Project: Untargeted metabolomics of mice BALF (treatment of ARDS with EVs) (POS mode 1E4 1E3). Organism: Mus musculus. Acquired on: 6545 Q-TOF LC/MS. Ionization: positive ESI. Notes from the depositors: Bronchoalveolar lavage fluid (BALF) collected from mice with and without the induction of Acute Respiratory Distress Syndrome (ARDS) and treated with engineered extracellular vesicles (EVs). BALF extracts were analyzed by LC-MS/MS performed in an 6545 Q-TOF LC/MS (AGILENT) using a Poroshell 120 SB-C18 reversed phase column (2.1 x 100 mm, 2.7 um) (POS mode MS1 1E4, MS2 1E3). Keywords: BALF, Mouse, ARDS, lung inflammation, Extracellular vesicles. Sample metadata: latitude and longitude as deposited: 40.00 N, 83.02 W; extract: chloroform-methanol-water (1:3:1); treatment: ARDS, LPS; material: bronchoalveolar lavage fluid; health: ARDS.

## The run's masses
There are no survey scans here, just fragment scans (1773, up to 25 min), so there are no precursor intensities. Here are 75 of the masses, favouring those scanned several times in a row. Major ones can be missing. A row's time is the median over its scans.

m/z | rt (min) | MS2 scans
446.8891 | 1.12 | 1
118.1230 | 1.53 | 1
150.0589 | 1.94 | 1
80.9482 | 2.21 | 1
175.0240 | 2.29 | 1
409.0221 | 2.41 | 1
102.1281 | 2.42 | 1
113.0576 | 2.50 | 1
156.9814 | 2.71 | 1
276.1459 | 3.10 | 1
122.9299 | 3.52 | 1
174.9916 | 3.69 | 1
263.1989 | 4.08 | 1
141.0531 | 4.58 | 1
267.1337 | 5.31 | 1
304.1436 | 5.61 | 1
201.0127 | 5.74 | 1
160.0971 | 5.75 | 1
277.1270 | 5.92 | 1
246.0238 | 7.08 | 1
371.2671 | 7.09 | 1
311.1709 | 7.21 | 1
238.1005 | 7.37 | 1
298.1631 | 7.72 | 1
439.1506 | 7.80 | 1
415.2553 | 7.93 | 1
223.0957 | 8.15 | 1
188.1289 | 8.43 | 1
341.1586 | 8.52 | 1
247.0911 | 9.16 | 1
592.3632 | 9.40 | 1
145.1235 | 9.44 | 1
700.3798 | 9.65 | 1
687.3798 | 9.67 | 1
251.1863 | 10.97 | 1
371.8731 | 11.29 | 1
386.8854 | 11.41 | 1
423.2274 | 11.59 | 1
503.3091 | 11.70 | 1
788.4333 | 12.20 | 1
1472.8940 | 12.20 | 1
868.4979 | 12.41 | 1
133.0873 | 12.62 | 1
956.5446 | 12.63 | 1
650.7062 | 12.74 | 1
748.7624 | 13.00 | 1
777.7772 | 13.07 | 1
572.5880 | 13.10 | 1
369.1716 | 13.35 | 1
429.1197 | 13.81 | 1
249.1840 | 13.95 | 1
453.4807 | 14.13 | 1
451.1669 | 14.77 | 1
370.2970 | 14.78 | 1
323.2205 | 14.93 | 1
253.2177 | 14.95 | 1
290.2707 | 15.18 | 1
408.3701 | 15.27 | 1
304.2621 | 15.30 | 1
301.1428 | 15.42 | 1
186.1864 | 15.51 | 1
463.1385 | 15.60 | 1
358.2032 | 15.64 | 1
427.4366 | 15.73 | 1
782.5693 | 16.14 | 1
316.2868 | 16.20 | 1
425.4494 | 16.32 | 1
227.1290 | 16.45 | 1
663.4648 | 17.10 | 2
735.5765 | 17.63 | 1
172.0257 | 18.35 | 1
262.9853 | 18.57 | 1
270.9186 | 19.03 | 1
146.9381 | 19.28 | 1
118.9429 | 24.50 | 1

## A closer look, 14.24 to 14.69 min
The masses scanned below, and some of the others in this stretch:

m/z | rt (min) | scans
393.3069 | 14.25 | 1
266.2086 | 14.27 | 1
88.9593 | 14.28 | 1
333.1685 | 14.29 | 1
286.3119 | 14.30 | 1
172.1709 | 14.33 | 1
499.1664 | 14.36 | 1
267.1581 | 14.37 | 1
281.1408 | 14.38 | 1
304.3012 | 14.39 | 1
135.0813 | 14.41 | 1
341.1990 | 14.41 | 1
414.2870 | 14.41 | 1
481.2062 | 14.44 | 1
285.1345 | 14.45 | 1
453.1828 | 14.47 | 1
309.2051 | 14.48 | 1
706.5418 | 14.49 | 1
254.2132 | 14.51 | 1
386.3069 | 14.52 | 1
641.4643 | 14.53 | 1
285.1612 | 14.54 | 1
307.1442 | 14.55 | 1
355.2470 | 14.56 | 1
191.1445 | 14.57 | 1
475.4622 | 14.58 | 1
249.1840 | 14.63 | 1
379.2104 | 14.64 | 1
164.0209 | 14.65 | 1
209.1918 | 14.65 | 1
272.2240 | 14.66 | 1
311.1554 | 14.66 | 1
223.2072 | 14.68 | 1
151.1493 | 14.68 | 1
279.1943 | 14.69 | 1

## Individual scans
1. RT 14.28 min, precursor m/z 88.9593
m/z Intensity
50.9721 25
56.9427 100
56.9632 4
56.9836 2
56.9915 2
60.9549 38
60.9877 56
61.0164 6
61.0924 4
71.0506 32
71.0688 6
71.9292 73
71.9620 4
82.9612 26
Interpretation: Likely inorganic or metal-containing ion. Confidence 0.65.

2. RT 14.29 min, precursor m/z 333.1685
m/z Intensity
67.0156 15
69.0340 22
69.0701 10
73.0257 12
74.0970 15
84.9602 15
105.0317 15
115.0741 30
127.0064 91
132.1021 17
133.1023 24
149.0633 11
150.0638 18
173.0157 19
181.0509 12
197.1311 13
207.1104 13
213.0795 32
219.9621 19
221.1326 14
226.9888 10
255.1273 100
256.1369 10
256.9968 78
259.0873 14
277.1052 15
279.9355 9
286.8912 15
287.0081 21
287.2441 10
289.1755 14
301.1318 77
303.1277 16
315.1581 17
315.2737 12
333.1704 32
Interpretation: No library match. No confident formula. Losses from the precursor: H2O to 315.1581, C4H8 to 277.1052.

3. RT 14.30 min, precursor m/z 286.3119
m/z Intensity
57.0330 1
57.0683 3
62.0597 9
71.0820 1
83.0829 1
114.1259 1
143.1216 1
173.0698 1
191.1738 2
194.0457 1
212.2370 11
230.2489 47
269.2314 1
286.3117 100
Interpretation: C18H40NO+; most likely C18H39NO as [M+H]+. No structure assigned. Confidence 0.93.
Peak assignments:
286.3117 = C18H40NO+ precursor
230.2489 = C14H32NO+ (C4H8 lost)
212.2370 = C14H30N+ (C4H10O lost)
62.0597 = C2H8NO+

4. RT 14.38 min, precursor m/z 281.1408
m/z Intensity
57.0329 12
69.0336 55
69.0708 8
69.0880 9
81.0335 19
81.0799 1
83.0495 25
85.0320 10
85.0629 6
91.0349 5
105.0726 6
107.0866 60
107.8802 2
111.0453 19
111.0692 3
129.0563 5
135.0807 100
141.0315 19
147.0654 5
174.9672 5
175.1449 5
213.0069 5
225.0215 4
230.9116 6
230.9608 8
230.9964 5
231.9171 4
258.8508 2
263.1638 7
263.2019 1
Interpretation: The ion is C15H21O5+. Confidence 1.00.
Peak assignments:
147.0654 = C6H11O4+ (C9H10O lost)
135.0807 = C9H11O+ (C6H10O4 lost)
111.0453 = C6H7O2+ (C9H14O3 lost)
107.0866 = C8H11+ (C7H10O5 lost)
83.0495 = C5H7O+ (C10H14O4 lost)
81.0335 = C5H5O+
69.0708 = C5H9+
69.0336 = C4H5O+
57.0329 = C3H5O+
Structure candidates for C15H22O6 [M+H-H2O]+, most likely first:
18% Cc1ccc(C2OC(CO)C(O)C(C(O)CO)O2)cc1C
8% Cc1ccc(C2OCC(O)C(C(O)C(O)CO)O2)cc1C
74% other

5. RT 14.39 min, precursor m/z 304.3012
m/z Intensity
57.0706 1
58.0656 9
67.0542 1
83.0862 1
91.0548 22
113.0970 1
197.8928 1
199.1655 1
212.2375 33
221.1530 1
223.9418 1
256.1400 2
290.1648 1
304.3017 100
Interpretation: Benzododecinium, CCCCCCCCCCCC[N+](C)(C)Cc1ccccc1 or a close isomer (C21H38N, [M]+). Confidence 0.94.
Peak assignments:
304.3017 = C21H38N+ precursor
212.2375 = C14H30N+ (C7H8 lost)
91.0548 = C7H7+
58.0656 = C3H8N+

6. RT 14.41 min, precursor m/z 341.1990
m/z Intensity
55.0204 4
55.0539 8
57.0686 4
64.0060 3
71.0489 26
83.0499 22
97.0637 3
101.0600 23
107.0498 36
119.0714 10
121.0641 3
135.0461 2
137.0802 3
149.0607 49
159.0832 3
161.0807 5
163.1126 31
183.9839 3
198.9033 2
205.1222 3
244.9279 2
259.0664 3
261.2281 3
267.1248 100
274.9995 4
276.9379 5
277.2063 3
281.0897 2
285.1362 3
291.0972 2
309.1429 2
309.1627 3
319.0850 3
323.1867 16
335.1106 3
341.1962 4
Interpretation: C18H29O6+; most likely C18H28O6 as [M+H]+. No structure assigned. Confidence 0.98.
Peak assignments:
341.1962 = C18H29O6+ precursor
323.1867 = C18H27O5+ (H2O lost)
267.1248 = C14H19O5+ (C4H10O lost)
163.1126 = C11H15O+ (C7H14O5 lost)
161.0807 = C7H13O4+ (C11H16O2 lost)
149.0607 = C9H9O2+ (C9H20O4 lost)
119.0714 = C5H11O3+
107.0498 = C7H7O+
101.0600 = C5H9O2+
83.0499 = C5H7O+
71.0489 = C4H7O+
55.0539 = C4H7+
Structure candidates for C18H28O6 [M+H]+, most likely first:
21% CC(C)(C)c1cc(CCC(=O)OCC(CO)(CO)CO)ccc1O (in silico)
79% other

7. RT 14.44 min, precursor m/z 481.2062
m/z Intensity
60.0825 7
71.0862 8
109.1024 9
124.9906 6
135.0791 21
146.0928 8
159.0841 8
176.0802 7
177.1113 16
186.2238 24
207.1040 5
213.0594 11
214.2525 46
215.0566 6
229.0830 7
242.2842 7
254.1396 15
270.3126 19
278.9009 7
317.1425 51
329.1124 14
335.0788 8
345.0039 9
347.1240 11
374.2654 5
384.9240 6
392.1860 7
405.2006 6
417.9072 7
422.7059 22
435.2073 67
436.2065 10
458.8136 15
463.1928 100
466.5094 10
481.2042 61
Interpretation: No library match. No confident formula.

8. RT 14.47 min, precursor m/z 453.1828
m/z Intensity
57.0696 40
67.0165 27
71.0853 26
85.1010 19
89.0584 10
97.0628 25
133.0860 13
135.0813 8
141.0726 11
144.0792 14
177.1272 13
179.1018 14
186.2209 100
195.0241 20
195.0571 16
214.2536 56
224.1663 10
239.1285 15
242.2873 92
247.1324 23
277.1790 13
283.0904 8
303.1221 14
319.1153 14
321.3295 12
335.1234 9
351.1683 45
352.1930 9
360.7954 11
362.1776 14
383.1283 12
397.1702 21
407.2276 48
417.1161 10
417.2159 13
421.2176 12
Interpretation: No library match. No confident formula.

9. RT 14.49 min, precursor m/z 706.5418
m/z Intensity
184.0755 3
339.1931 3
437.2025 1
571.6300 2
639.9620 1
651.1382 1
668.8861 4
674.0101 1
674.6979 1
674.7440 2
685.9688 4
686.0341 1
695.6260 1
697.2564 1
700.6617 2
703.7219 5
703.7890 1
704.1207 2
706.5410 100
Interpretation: phosphatidylcholine; PC 30:0; C38H76NO8P; [M+H]+.
Peak assignments:
706.5410 = C38H77NO8P+ precursor
339.1931 = C15H32O6P+
184.0755 = C12H10NO+

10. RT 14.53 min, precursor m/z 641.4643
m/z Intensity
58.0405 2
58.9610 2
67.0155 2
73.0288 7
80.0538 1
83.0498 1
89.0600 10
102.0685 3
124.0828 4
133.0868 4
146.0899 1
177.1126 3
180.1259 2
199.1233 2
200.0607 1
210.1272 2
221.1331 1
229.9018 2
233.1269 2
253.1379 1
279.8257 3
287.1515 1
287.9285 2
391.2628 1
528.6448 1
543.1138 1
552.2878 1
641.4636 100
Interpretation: Best ion formula, uncertain: C36H65O9+. Confidence 0.55.
Peak assignments:
641.4636 = C36H65O9+ precursor
287.1515 = C14H23O6+
221.1331 = C17H17+
83.0498 = C5H7O+
73.0288 = C3H5O2+
Structure candidates for C36H64O9 [M+H]+, most likely first:
8% CCCCCCCCCCCCCCCOCCOCCOCCOCCOCCOCCOCCOc1ccc(C=O)cc1
4% CCCCCCCCCCCCCCCC(=O)OCCOCCOCCOCCOCCOCCOCCOc1ccccc1
4% CCCCCCCCCCCCCCCOCCOCCOCCOCCOCCOCCOCCOC(=O)c1ccccc1
84% other

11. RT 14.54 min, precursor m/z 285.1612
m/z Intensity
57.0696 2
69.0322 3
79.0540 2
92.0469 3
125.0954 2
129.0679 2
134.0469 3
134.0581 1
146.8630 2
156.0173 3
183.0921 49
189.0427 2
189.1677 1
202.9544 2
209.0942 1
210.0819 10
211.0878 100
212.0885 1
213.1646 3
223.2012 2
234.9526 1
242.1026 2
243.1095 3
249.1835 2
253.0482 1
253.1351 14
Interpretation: C17H21N2O2+; most likely C17H20N2O2 as [M+H]+. No structure assigned. Confidence 0.95.
Peak assignments:
253.1351 = C16H17N2O+ (CH4O lost)
211.0878 = C13H11N2O+ (C4H10O lost)
183.0921 = C12H11N2+ (C5H10O2 lost)

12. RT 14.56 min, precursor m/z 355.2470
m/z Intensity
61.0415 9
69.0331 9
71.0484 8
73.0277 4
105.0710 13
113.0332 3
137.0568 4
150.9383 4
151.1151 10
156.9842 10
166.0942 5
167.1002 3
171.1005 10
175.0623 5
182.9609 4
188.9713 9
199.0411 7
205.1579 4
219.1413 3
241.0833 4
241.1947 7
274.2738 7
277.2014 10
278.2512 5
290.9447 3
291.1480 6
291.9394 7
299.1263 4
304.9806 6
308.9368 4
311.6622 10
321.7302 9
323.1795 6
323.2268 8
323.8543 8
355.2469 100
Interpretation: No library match. No confident formula.

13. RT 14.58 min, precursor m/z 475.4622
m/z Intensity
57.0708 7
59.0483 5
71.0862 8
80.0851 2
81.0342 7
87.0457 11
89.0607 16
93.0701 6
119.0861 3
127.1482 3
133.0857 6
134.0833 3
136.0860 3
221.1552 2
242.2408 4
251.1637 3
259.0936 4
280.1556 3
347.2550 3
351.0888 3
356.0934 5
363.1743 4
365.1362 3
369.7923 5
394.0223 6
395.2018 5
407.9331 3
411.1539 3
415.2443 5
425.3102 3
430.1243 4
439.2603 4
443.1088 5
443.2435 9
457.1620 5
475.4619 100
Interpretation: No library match. No confident formula.

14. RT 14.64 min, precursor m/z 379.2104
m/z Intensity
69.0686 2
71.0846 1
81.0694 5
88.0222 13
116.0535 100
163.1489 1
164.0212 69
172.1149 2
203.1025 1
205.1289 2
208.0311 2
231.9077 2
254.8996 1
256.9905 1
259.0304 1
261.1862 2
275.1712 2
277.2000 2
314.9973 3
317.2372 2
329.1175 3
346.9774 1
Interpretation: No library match. Formula candidates: C17H35N2O3S2+ 0.16.

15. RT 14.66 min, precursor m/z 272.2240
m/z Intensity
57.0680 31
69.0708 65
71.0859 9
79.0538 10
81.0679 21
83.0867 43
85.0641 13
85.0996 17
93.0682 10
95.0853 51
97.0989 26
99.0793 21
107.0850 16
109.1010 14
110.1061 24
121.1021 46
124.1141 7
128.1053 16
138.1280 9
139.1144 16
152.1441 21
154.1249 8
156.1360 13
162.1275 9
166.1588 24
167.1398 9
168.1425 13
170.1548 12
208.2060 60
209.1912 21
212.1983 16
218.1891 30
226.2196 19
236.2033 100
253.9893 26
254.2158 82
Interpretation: The ion is C15H30NO3+. A better scan would help confirm this.

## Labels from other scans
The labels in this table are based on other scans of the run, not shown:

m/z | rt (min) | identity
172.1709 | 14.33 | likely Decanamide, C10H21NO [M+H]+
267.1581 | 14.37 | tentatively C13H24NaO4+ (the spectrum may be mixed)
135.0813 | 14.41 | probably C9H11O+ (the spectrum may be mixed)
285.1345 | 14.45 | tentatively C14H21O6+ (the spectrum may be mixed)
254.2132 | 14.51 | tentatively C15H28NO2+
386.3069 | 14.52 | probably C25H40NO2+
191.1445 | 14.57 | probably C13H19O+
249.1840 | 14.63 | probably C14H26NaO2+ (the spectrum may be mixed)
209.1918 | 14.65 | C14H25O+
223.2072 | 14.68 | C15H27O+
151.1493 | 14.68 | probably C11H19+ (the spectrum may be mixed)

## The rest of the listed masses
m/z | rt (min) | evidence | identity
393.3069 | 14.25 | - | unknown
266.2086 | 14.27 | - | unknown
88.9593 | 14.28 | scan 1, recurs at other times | probably an inorganic or metal-containing ion (perhaps background, or a peak's tail)
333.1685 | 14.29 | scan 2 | unknown
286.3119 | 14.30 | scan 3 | probably C18H39NO [M+H]+
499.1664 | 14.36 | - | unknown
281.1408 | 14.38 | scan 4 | C15H21O5+
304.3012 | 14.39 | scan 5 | Benzododecinium or an isomer, C21H38N [M]+, usually a lab contaminant
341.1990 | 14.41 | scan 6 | probably C18H28O6 [M+H]+
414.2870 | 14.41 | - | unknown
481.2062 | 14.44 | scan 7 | unknown
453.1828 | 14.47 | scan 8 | unknown
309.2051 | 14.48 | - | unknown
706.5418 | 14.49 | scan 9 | PC 30:0, C38H76NO8P [M+H]+
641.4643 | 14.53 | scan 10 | tentatively C36H65O9+
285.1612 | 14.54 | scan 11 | probably C17H20N2O2 [M+H]+
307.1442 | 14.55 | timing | probably [M+Na]+ of the molecule that gives 285.1612 (C17H20N2O2)
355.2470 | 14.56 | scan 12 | unknown
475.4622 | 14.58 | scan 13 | unknown
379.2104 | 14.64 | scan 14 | unknown
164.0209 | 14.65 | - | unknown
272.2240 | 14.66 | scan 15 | probably C15H30NO3+
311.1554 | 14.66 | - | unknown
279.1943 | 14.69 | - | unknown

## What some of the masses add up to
- At 14.54 min, 2 masses probably come from one molecule, C17H20N2O2: 285.1612 [M+H]+ and 307.1442 [M+Na]+.